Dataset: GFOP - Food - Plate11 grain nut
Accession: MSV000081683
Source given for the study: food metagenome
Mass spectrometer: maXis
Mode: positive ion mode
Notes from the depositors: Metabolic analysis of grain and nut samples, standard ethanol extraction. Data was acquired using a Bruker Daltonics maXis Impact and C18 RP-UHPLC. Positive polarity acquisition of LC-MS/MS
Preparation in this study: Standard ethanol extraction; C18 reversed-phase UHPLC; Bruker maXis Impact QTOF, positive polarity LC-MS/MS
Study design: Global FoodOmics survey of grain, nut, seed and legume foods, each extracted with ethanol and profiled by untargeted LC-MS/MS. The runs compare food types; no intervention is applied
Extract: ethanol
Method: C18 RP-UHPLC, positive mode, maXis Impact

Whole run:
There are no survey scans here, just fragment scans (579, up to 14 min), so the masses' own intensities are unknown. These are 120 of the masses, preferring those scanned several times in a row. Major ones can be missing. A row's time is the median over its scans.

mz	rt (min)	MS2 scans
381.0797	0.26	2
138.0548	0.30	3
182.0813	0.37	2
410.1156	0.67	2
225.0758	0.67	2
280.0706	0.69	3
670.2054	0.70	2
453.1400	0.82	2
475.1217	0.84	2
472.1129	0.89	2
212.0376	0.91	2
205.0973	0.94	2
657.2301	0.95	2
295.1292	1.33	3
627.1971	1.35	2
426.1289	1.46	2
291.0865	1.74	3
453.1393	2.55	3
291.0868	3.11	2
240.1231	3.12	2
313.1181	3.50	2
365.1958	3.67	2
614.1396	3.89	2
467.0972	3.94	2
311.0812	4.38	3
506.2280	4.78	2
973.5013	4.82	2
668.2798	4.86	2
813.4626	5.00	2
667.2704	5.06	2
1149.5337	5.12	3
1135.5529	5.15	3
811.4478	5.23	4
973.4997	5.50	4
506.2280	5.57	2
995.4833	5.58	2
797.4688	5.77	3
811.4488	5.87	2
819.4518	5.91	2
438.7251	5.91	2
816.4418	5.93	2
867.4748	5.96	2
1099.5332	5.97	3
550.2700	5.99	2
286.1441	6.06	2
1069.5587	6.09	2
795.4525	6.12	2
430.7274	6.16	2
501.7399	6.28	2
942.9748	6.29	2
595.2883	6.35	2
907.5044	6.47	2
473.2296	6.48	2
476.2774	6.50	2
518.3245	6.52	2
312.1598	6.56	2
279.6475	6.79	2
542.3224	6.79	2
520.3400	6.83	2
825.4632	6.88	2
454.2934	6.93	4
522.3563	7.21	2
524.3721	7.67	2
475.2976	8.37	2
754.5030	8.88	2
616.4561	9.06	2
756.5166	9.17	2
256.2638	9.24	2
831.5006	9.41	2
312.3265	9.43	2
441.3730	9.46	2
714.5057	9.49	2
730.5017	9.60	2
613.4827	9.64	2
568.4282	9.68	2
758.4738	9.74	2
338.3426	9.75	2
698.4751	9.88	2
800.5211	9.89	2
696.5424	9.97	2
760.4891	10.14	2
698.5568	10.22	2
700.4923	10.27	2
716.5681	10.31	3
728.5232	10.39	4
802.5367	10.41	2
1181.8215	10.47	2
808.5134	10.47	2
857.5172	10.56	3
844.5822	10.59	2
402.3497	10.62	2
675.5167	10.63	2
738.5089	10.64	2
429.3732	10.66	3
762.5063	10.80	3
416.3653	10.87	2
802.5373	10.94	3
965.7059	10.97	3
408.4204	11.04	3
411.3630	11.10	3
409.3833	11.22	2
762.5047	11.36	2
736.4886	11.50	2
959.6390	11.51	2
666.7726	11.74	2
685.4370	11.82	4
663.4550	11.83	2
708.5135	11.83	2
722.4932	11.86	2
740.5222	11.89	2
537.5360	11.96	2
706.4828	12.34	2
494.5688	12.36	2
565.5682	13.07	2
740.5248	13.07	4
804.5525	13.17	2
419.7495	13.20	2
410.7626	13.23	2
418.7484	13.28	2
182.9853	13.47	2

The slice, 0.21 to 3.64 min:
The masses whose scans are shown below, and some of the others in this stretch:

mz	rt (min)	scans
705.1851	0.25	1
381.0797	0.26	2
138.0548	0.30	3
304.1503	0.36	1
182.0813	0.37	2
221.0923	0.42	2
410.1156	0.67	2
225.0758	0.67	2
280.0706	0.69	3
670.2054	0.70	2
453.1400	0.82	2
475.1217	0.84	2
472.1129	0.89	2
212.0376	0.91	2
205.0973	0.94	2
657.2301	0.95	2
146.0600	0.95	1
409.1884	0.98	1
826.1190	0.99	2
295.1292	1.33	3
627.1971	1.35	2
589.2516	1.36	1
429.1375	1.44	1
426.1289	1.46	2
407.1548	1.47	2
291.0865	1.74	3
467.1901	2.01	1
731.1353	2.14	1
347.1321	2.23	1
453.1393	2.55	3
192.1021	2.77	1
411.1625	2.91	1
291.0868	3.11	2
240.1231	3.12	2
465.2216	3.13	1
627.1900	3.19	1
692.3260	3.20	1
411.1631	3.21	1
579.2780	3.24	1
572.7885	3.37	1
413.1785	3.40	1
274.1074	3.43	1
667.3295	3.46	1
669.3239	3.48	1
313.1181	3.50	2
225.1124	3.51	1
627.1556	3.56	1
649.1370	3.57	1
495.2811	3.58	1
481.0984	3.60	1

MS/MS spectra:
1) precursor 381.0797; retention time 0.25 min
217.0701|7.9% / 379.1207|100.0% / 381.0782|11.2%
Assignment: Tentative composition C15H18NaO10+. A better scan would help confirm this. Much of the strong signal is not assigned to this ion.

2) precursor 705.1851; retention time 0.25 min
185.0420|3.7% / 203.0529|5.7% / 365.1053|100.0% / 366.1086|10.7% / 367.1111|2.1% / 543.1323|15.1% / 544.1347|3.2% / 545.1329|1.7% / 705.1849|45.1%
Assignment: Losses from the precursor: C6H10O5 to 543.1323. Formula candidates: C33H37O15S+ 0.76. If right, neutral C33H36O15S, [M+H]+. Assuming C33H37O15S+: assigned ions: 543.1323 C27H27O10S+, 365.1053 C18H21O6S+, 203.0529 C12H11OS+.

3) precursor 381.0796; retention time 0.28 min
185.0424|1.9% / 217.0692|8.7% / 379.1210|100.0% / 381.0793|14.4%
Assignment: Tentative composition C15H18NaO10+. A better scan would help confirm this. Much of the strong signal is not assigned to this ion.

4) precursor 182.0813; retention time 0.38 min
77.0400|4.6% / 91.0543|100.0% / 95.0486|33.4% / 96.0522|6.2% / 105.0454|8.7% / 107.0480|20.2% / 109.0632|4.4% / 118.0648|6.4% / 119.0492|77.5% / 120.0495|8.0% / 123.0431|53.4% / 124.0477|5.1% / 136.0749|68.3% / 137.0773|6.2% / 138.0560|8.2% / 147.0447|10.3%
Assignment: Likely formula C9H11NO3 ([M+H]+, ion C9H12NO3+). A better scan would help confirm this. (p = 0.78).
Assigned peaks:
91.0543: C7H7+ loss of C2H5NO3
95.0486: C6H7O+ loss of C3H5NO2
118.0648: C8H8N+ loss of CH2O2 + H2O
119.0492: C8H7O+ loss of CH5NO2
123.0431: C7H7O2+ loss of C2H5NO
136.0749: C8H10NO+ loss of CH2O2
138.0560: C7H8NO2+ loss of C2H4O
147.0447: C9H7O2+ loss of H2O + NH3

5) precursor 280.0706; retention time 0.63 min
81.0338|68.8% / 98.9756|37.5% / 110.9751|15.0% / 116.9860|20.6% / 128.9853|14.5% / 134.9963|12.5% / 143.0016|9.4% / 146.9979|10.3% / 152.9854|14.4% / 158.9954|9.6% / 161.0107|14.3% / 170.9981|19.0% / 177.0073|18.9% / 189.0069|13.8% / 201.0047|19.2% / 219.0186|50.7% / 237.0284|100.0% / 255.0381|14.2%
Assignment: Likely metal adduct ion. (p = 0.58)

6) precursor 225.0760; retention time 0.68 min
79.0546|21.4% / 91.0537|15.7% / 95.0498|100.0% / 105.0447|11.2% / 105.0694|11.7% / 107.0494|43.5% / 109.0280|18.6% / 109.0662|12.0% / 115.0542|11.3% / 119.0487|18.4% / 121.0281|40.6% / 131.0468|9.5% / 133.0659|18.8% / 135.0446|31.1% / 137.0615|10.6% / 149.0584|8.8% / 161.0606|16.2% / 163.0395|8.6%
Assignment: Likely formula C11H12O5 ([M+H]+, ion C11H13O5+). (p = 0.75).
Assigned peaks:
79.0546: C6H7+
91.0537: C7H7+
95.0498: C6H7O+
105.0694: C8H9+
107.0494: C7H7O+
109.0280: C6H5O2+
115.0542: C9H7+
119.0487: C8H7O+
121.0281: C7H5O2+
135.0446: C8H7O2+ loss of C3H6O3
161.0606: C10H9O2+ loss of CH2O2 + H2O
163.0395: C9H7O3+ loss of C2H6O2

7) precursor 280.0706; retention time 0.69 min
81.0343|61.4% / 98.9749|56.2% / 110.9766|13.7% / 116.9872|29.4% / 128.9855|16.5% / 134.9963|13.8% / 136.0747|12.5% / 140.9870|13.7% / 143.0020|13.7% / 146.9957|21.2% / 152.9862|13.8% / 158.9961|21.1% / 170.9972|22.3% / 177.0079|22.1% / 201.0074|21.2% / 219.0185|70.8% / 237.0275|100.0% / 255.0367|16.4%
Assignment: Likely metal adduct ion. (p = 0.58)

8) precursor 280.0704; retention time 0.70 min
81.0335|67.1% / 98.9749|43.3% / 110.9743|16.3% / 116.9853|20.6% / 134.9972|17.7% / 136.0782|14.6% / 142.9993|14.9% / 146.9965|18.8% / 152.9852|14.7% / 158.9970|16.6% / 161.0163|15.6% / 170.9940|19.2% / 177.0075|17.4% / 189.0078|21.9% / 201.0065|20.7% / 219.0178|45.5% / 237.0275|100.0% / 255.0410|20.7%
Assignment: Likely metal adduct ion. (p = 0.58)

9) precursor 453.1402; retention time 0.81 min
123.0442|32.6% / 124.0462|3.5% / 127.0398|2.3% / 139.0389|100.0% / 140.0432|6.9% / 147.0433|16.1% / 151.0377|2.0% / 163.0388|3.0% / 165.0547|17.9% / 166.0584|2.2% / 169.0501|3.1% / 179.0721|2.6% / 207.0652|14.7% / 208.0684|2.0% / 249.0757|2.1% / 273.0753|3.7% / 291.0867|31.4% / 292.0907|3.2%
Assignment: [M+H]+ of C21H24O11; a weak lead is Catechin 7-O-glucopyranoside, OCC1OC(Oc2cc(O)c3c(c2)OC(c2ccc(O)c(O)c2)C(O)C3)C(O)C(O)C1O or something close to it. (p = 0.53). Class: Flavonoids.
Candidates for C21H24O11 [M+H]+, with the chance of each:
Catechin 7-O-glucopyranoside, OCC1OC(Oc2cc(O)c3c(c2)OC(c2ccc(O)c(O)c2)C(O)C3)C(O)C(O)C1O (0.48)
Catechin-5-O-glucoside, OCC1OC(Oc2cc(O)cc3c2CC(O)C(c2ccc(O)c(O)c2)O3)C(O)C(O)C1O (0.17)
Catechin 4'-O-glucopyranoside, OCC1OC(Oc2ccc(C3Oc4cc(O)cc(O)c4CC3O)cc2O)C(O)C(O)C1O (0.07)
Catechin 3'-glucoside, OCC1OC(Oc2cc(C3Oc4cc(O)cc(O)c4CC3O)ccc2O)C(O)C(O)C1O (0.05)
not listed (0.23)
Assigned peaks:
123.0442: C7H7O2+
139.0389: C7H7O3+
147.0433: C9H7O2+
165.0547: C9H9O3+
207.0652: C11H11O4+
291.0867: C15H15O6+

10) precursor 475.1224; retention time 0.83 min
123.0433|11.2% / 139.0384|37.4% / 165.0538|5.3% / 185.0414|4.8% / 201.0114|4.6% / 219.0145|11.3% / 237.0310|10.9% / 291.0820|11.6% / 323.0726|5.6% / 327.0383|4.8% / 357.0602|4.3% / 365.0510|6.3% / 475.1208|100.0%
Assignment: Comes out with scan 9, and together they fit one molecule, C21H24O11, as [M+H]+ there and [M+Na]+ here. [M+Na]+ of C21H24O11; a weak lead is Catechin 7-O-glucopyranoside, OCC1OC(Oc2cc(O)c3c(c2)OC(c2ccc(O)c(O)c2)C(O)C3)C(O)C(O)C1O or something close to it. (p = 0.52).
Candidates for C21H24O11 [M+Na]+, with the chance of each:
Catechin 7-O-glucopyranoside, OCC1OC(Oc2cc(O)c3c(c2)OC(c2ccc(O)c(O)c2)C(O)C3)C(O)C(O)C1O (0.31)
Catechin-5-O-glucoside, OCC1OC(Oc2cc(O)cc3c2CC(O)C(c2ccc(O)c(O)c2)O3)C(O)C(O)C1O (0.14)
Catechin 3-O-glucose, OCC1OC(OC2Cc3c(O)cc(O)cc3OC2c2ccc(O)c(O)c2)C(O)C(O)C1O (0.07)
not listed (0.48)
Assigned peaks:
123.0433: C7H7O2+
139.0384: C7H7O3+
165.0538: C9H9O3+
185.0414: C6H10NaO5+
219.0145: C7H7O8+
323.0726: C13H16NaO8+
357.0602: C18H13O8+
365.0510: C16H13O10+
475.1208: C21H24NaO11+ precursor

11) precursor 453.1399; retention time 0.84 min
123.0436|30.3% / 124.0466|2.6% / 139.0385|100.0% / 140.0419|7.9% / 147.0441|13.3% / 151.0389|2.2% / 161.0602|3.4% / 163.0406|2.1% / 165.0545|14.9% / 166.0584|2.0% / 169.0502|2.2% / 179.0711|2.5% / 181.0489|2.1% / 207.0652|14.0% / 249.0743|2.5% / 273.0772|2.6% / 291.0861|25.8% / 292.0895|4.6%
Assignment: [M+H]+ of C21H24O11; a weak lead is Catechin 7-O-glucopyranoside, OCC1OC(Oc2cc(O)c3c(c2)OC(c2ccc(O)c(O)c2)C(O)C3)C(O)C(O)C1O or something close to it. (p = 0.53). Class: Flavonoids.
Candidates for C21H24O11 [M+H]+, with the chance of each:
Catechin 7-O-glucopyranoside, OCC1OC(Oc2cc(O)c3c(c2)OC(c2ccc(O)c(O)c2)C(O)C3)C(O)C(O)C1O (0.48)
Catechin-5-O-glucoside, OCC1OC(Oc2cc(O)cc3c2CC(O)C(c2ccc(O)c(O)c2)O3)C(O)C(O)C1O (0.17)
Catechin 4'-O-glucopyranoside, OCC1OC(Oc2ccc(C3Oc4cc(O)cc(O)c4CC3O)cc2O)C(O)C(O)C1O (0.07)
Catechin 3'-glucoside, OCC1OC(Oc2cc(C3Oc4cc(O)cc(O)c4CC3O)ccc2O)C(O)C(O)C1O (0.05)
not listed (0.23)
Assigned peaks:
123.0436: C7H7O2+
139.0385: C7H7O3+
147.0441: C9H7O2+
165.0545: C9H9O3+
207.0652: C11H11O4+
291.0861: C15H15O6+

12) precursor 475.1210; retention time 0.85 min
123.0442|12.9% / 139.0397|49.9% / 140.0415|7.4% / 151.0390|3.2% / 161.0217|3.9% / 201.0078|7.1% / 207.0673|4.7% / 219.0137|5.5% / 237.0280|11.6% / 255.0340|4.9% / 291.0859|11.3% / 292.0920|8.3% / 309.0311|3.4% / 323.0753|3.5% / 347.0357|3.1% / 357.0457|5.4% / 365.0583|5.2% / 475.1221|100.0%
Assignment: Appears at about the same time as scan 9, and the two masses fit one molecule, C21H24O11, as [M+H]+ there and [M+Na]+ here. [M+Na]+ of C21H24O11; a weak lead is Catechin 7-O-glucopyranoside, OCC1OC(Oc2cc(O)c3c(c2)OC(c2ccc(O)c(O)c2)C(O)C3)C(O)C(O)C1O or something close to it. (p = 0.52).
Candidates for C21H24O11 [M+Na]+, with the chance of each:
Catechin 7-O-glucopyranoside, OCC1OC(Oc2cc(O)c3c(c2)OC(c2ccc(O)c(O)c2)C(O)C3)C(O)C(O)C1O (0.31)
Catechin-5-O-glucoside, OCC1OC(Oc2cc(O)cc3c2CC(O)C(c2ccc(O)c(O)c2)O3)C(O)C(O)C1O (0.14)
Catechin 3-O-glucose, OCC1OC(OC2Cc3c(O)cc(O)cc3OC2c2ccc(O)c(O)c2)C(O)C(O)C1O (0.07)
not listed (0.48)
Assigned peaks:
123.0442: C7H7O2+
139.0397: C7H7O3+
151.0390: C8H7O3+
161.0217: C7H6NaO3+
219.0137: C7H7O8+
255.0340: C7H11O10+
291.0859: C15H15O6+
292.0920: C13H17NaO6+•
323.0753: C15H15O8+
357.0457: C14H13O11+
475.1221: C21H24NaO11+ precursor

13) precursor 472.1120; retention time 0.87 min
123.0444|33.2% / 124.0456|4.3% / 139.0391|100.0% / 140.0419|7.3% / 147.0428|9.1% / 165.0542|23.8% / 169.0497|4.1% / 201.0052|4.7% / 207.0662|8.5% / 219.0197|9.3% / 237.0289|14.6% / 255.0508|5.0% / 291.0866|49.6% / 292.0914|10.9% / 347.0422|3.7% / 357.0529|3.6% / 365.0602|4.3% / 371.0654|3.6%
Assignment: Small ions: 139.0391 C7H7O3+, 123.0444 C7H7O2+.

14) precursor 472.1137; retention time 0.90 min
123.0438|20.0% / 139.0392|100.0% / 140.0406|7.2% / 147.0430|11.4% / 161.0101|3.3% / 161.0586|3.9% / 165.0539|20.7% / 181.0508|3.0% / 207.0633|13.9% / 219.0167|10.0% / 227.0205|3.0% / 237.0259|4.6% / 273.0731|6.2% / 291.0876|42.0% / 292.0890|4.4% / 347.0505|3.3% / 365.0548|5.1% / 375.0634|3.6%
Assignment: Small ions: 139.0392 C7H7O3+, 123.0438 C7H7O2+.

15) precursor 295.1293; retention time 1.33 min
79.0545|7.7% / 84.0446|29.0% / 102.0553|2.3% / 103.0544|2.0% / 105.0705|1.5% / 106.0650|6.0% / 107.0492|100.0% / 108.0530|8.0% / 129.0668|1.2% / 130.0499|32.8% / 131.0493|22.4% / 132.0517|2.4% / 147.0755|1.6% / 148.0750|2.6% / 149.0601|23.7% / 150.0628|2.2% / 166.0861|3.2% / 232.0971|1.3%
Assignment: Tentatively NC(CCC(=O)NC(CC(=O)O)c1ccccc1)C(=O)O (C14H18N2O5, [M+H]+). (p = 0.64).
Candidates for C14H18N2O5 [M+H]+, with the chance of each:
NC(CCC(=O)NC(CC(=O)O)c1ccccc1)C(=O)O (0.64)
Glutamylphenylalanine, NC(CCC(=O)NC(Cc1ccccc1)C(=O)O)C(=O)O (0.08)
not listed (0.28)
Assigned peaks:
79.0545: C6H7+
84.0446: C4H6NO+
106.0650: C7H8N+
107.0492: C7H7O+
130.0499: C5H8NO3+
131.0493: C9H7O+
149.0601: C9H9O2+

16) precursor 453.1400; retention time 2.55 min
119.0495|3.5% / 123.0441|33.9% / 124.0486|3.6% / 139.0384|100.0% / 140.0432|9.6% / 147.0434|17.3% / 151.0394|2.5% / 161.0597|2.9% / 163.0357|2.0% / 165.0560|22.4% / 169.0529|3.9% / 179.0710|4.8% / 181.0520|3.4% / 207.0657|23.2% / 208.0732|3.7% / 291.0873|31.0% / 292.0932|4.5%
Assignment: [M+H]+ of C21H24O11; a weak lead is Catechin 7-O-glucopyranoside, OCC1OC(Oc2cc(O)c3c(c2)OC(c2ccc(O)c(O)c2)C(O)C3)C(O)C(O)C1O or something close to it. (p = 0.53). Class: Flavonoids.
Candidates for C21H24O11 [M+H]+, with the chance of each:
Catechin 7-O-glucopyranoside, OCC1OC(Oc2cc(O)c3c(c2)OC(c2ccc(O)c(O)c2)C(O)C3)C(O)C(O)C1O (0.31)
Catechin-5-O-glucoside, OCC1OC(Oc2cc(O)cc3c2CC(O)C(c2ccc(O)c(O)c2)O3)C(O)C(O)C1O (0.17)
Catechin 4'-O-glucopyranoside, OCC1OC(Oc2ccc(C3Oc4cc(O)cc(O)c4CC3O)cc2O)C(O)C(O)C1O (0.07)
Catechin 3'-glucoside, OCC1OC(Oc2cc(C3Oc4cc(O)cc(O)c4CC3O)ccc2O)C(O)C(O)C1O (0.05)
not listed (0.40)
Assigned peaks:
123.0441: C7H7O2+
139.0384: C7H7O3+
147.0434: C9H7O2+
179.0710: C10H11O3+
207.0657: C11H11O4+
291.0873: C15H15O6+

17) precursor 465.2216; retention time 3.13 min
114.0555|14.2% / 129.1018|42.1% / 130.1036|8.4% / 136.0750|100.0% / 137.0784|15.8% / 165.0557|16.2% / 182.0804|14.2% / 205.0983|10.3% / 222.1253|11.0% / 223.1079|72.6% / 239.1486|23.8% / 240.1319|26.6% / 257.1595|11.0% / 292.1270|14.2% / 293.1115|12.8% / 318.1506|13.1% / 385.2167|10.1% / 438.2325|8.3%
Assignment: Small ions: 114.0555 C5H8NO2+.

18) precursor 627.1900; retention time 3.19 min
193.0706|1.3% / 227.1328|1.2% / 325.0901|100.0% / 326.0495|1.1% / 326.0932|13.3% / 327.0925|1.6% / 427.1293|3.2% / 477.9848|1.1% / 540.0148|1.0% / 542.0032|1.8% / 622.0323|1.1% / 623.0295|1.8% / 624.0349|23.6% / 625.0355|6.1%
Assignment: Formula candidates: C26H36NaO16+ 0.18.

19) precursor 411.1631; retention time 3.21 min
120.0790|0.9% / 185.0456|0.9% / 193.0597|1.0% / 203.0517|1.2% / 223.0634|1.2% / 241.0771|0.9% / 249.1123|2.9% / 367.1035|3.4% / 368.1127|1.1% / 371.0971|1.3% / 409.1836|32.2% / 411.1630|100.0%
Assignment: Tentative composition C18H28NaO9+. A better scan would help confirm this.

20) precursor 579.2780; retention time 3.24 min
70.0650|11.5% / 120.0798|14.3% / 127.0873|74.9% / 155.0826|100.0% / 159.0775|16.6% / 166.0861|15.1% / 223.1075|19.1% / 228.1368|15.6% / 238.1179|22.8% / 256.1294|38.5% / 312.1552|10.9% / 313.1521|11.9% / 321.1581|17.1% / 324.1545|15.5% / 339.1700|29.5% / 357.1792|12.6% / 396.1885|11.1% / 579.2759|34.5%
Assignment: Small ions: 70.0650 C4H8N+.

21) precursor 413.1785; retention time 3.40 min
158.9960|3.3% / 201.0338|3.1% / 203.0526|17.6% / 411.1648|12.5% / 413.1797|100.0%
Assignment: Likely formula C18H30O9 ([M+Na]+, ion C18H30NaO9+).

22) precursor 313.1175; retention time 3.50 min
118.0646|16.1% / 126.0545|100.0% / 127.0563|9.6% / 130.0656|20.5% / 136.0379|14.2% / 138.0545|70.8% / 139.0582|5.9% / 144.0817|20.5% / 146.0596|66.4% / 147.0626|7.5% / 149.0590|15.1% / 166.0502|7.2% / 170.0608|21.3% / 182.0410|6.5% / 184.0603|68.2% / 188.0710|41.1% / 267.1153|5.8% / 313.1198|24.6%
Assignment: Tentatively Calipyridone C, Cc1cc(O)cc(=O)n1C(Cc1c[nH]c2ccccc12)C(=O)O (C17H16N2O4, [M+H]+). (p = 0.52).
Candidates for C17H16N2O4 [M+H]+, with the chance of each:
Calipyridone C, Cc1cc(O)cc(=O)n1C(Cc1c[nH]c2ccccc12)C(=O)O (0.52)
not listed (0.48)
Assigned peaks:
118.0646: C8H8N+
126.0545: C6H8NO2+
130.0656: C9H8N+
138.0545: C7H8NO2+
144.0817: C10H10N+
146.0596: C9H8NO+
149.0590: C9H9O2+
166.0502: C8H8NO3+
170.0608: C11H8NO+
184.0603: C8H10NO4+
188.0710: C11H10NO2+
313.1198: C17H17N2O4+ precursor

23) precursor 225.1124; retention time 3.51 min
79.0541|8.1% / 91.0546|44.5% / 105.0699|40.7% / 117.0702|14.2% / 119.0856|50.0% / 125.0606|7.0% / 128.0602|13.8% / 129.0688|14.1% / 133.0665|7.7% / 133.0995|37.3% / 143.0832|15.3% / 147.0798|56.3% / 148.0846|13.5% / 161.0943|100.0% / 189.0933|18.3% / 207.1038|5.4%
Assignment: Tentative composition C12H17O4+. This spectrum alone may not be enough to confirm it.

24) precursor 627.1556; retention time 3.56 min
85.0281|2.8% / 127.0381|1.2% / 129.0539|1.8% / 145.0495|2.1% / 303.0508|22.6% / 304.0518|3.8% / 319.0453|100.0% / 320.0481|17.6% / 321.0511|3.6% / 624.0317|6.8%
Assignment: The ion is C27H31O17+. (p = 1.00). Class: Flavonoids.
Assigned peaks:
303.0508: C15H11O7+
319.0453: C15H11O8+

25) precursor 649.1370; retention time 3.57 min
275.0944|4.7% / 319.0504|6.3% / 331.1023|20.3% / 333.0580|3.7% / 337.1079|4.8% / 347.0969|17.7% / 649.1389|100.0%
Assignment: [M+Na]+ of C27H30O17; a weak lead is Quercetin 3-gentiobioside, O=c1c(OC2OC(COC3OC(CO)C(O)C(O)C3O)C(O)C(O)C2O)c(-c2ccc(O)c(O)c2)oc2cc(O)cc(O)c12 or something close to it. (p = 0.62).
Assigned peaks:
319.0504: C8H15O13+
331.1023: C14H19O9+
333.0580: C14H14NaO8+
337.1079: C20H17O5+
347.0969: C14H19O10+
649.1389: C27H30NaO17+ precursor

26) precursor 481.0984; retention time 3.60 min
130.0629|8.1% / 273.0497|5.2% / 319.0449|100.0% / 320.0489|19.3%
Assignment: The ion is C21H21O13+. (p = 1.00). Class: Flavonoids.
Candidates for C21H20O13 [M+H]+, with the chance of each:
Gossypin, O=c1c(O)c(-c2ccc(O)c(O)c2)oc2c(OC3OC(CO)C(O)C(O)C3O)c(O)cc(O)c12 (0.32)
Quercetagitrin, O=c1c(O)c(-c2ccc(O)c(O)c2)oc2cc(OC3OC(CO)C(O)C(O)C3O)c(O)c(O)c12 (0.09)
Myricetin-3-O-galactoside, O=c1c(OC2OC(CO)C(O)C(O)C2O)c(-c2cc(O)c(O)c(O)c2)oc2cc(O)cc(O)c12 (0.08)
not listed (0.51)
Assigned peaks:
319.0449: C15H11O8+

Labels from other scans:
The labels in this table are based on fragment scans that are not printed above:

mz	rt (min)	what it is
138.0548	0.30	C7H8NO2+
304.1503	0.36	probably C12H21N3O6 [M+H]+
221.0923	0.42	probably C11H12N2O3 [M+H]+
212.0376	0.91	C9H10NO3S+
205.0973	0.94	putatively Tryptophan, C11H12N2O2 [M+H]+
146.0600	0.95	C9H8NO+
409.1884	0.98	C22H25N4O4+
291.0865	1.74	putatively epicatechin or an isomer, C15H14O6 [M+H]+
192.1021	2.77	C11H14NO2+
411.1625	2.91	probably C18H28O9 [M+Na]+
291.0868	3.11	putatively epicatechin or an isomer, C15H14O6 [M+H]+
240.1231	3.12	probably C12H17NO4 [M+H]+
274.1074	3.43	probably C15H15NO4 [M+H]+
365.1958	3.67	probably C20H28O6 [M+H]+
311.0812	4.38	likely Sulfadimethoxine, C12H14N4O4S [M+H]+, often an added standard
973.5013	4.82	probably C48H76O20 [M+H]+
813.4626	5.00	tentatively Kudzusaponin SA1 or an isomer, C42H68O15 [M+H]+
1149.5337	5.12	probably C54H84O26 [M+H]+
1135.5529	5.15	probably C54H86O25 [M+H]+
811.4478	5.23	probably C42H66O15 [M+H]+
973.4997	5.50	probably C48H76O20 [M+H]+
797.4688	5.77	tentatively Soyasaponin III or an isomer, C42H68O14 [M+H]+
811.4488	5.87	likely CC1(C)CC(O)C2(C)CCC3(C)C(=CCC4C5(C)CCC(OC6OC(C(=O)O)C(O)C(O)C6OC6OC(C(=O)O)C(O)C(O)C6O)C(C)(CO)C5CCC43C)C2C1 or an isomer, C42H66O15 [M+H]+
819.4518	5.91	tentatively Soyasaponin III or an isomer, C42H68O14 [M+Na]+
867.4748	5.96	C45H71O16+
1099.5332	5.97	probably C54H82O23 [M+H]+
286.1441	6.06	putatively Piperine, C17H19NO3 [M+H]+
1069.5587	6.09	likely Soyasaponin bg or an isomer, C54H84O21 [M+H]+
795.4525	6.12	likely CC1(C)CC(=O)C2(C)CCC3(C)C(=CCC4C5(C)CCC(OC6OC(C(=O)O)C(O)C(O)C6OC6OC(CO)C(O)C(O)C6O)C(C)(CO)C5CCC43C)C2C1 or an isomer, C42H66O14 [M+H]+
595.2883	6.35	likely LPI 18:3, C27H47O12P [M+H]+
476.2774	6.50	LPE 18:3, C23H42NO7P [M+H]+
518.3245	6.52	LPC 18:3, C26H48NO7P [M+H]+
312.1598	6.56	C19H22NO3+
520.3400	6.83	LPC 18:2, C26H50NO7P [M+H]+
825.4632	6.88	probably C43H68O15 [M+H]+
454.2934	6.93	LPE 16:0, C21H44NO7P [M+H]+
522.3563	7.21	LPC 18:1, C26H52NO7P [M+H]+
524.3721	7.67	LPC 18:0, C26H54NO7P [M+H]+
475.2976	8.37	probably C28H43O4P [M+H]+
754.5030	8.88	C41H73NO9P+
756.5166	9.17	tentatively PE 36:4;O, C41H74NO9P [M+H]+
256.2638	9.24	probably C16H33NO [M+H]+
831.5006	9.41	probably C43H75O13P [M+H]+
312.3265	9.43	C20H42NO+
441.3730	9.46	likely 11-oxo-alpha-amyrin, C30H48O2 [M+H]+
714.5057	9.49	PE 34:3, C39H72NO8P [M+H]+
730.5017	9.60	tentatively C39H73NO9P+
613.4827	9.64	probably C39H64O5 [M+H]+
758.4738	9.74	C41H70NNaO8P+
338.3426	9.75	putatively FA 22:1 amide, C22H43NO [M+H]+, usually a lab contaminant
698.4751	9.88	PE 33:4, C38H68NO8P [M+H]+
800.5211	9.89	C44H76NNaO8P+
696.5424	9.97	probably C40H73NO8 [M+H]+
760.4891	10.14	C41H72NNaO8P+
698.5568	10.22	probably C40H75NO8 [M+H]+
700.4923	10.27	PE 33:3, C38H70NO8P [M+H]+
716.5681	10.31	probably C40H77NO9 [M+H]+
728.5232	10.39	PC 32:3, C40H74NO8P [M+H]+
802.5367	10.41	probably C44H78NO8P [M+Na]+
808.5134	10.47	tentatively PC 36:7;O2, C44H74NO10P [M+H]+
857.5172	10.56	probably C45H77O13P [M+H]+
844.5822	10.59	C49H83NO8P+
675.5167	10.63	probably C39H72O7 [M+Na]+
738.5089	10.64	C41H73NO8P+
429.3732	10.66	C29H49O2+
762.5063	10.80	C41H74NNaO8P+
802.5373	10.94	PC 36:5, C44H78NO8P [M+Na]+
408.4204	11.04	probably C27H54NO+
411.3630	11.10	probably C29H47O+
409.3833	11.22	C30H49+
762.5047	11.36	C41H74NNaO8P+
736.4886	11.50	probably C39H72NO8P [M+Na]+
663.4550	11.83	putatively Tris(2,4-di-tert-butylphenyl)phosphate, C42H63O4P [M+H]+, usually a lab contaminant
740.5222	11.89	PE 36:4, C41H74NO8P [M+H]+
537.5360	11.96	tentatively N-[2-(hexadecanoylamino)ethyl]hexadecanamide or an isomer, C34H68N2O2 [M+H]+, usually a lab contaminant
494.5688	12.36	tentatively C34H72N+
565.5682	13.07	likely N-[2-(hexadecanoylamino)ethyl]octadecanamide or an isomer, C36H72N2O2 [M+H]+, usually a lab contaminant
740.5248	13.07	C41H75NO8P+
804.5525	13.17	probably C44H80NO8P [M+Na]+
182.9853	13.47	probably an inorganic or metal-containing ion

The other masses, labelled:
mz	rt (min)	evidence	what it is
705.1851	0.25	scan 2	unknown
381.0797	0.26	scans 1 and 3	tentatively C15H18NaO10+ (the spectrum may be mixed)
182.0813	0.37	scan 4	probably C9H11NO3 [M+H]+
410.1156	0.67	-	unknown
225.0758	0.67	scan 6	probably C11H12O5 [M+H]+
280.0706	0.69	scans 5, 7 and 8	probably a metal adduct ion
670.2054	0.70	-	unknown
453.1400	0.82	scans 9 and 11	tentatively Catechin 7-O-glucopyranoside or an isomer, C21H24O11 [M+H]+
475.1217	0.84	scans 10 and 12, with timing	probably [M+Na]+ of the molecule that gives 453.1400 (tentatively Catechin 7-O-glucopyranoside or an isomer)
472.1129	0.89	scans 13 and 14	unknown
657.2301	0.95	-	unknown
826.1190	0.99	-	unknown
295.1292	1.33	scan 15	tentatively NC(CCC(=O)NC(CC(=O)O)c1ccccc1)C(=O)O, C14H18N2O5 [M+H]+
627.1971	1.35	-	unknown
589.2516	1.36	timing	probably [2M+H]+ of the molecule that gives 295.1292 (tentatively NC(CCC(=O)NC(CC(=O)O)c1ccccc1)C(=O)O)
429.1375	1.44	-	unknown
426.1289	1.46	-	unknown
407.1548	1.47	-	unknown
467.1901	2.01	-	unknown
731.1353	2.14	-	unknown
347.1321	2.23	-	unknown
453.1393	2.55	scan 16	tentatively Catechin 7-O-glucopyranoside or an isomer, C21H24O11 [M+H]+
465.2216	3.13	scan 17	unknown
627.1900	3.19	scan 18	unknown
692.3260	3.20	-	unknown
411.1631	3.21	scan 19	tentatively C18H28NaO9+
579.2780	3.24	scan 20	unknown
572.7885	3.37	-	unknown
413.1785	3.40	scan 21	probably C18H30O9 [M+Na]+
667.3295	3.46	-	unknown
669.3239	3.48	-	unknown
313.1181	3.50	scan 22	tentatively Calipyridone C, C17H16N2O4 [M+H]+
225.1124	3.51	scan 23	tentatively C12H17O4+
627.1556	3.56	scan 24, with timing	probably [M+H]+ of the molecule that gives 649.1370 (tentatively Quercetin 3-gentiobioside or an isomer)
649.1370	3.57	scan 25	tentatively Quercetin 3-gentiobioside or an isomer, C27H30O17 [M+Na]+
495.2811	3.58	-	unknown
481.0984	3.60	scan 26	C21H21O13+
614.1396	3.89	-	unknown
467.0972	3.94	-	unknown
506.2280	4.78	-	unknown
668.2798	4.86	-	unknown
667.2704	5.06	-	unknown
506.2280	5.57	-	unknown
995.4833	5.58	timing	probably [M+Na]+ of the molecule that gives 973.4997 (C48H76O20)
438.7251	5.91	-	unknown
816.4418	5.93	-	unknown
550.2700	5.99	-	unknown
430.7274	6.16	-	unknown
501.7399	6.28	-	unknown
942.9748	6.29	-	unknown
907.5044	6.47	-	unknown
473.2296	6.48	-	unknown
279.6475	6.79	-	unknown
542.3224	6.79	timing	probably [M+Na]+ of the molecule that gives 520.3400 (LPC 18:2)
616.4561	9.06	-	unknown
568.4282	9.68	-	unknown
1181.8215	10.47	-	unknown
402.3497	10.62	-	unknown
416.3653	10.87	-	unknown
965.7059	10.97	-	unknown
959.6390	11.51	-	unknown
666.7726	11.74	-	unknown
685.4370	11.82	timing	probably [M+Na]+ of the molecule that gives 663.4550 (putatively Tris(2,4-di-tert-butylphenyl)phosphate), usually a lab contaminant
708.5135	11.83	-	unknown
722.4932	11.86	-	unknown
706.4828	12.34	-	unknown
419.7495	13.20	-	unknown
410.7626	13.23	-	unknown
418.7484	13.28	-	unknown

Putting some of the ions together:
- At 0.82 min, 2 masses probably come from one molecule, tentatively Catechin 7-O-glucopyranoside or an isomer (C21H24O11): 453.1400 [M+H]+ and 475.1217 [M+Na]+.
- At 1.33 min, 2 masses probably come from one molecule, tentatively NC(CCC(=O)NC(CC(=O)O)c1ccccc1)C(=O)O (C14H18N2O5): 295.1292 [M+H]+ and 589.2516 [2M+H]+.
- At 3.57 min, 2 masses probably come from one molecule, tentatively Quercetin 3-gentiobioside or an isomer (C27H30O17): 649.1370 [M+Na]+ and 627.1556 [M+H]+.
- At 5.50 min, 2 masses probably come from one molecule, C48H76O20: 973.4997 [M+H]+ and 995.4833 [M+Na]+.
- At 6.83 min, 2 masses probably come from one molecule, LPC 18:2 (C26H50NO7P): 520.3400 [M+H]+ and 542.3224 [M+Na]+.
- At 11.83 min, 2 masses probably come from one molecule, putatively Tris(2,4-di-tert-butylphenyl)phosphate (C42H63O4P), usually a lab contaminant: 663.4550 [M+H]+ and 685.4370 [M+Na]+.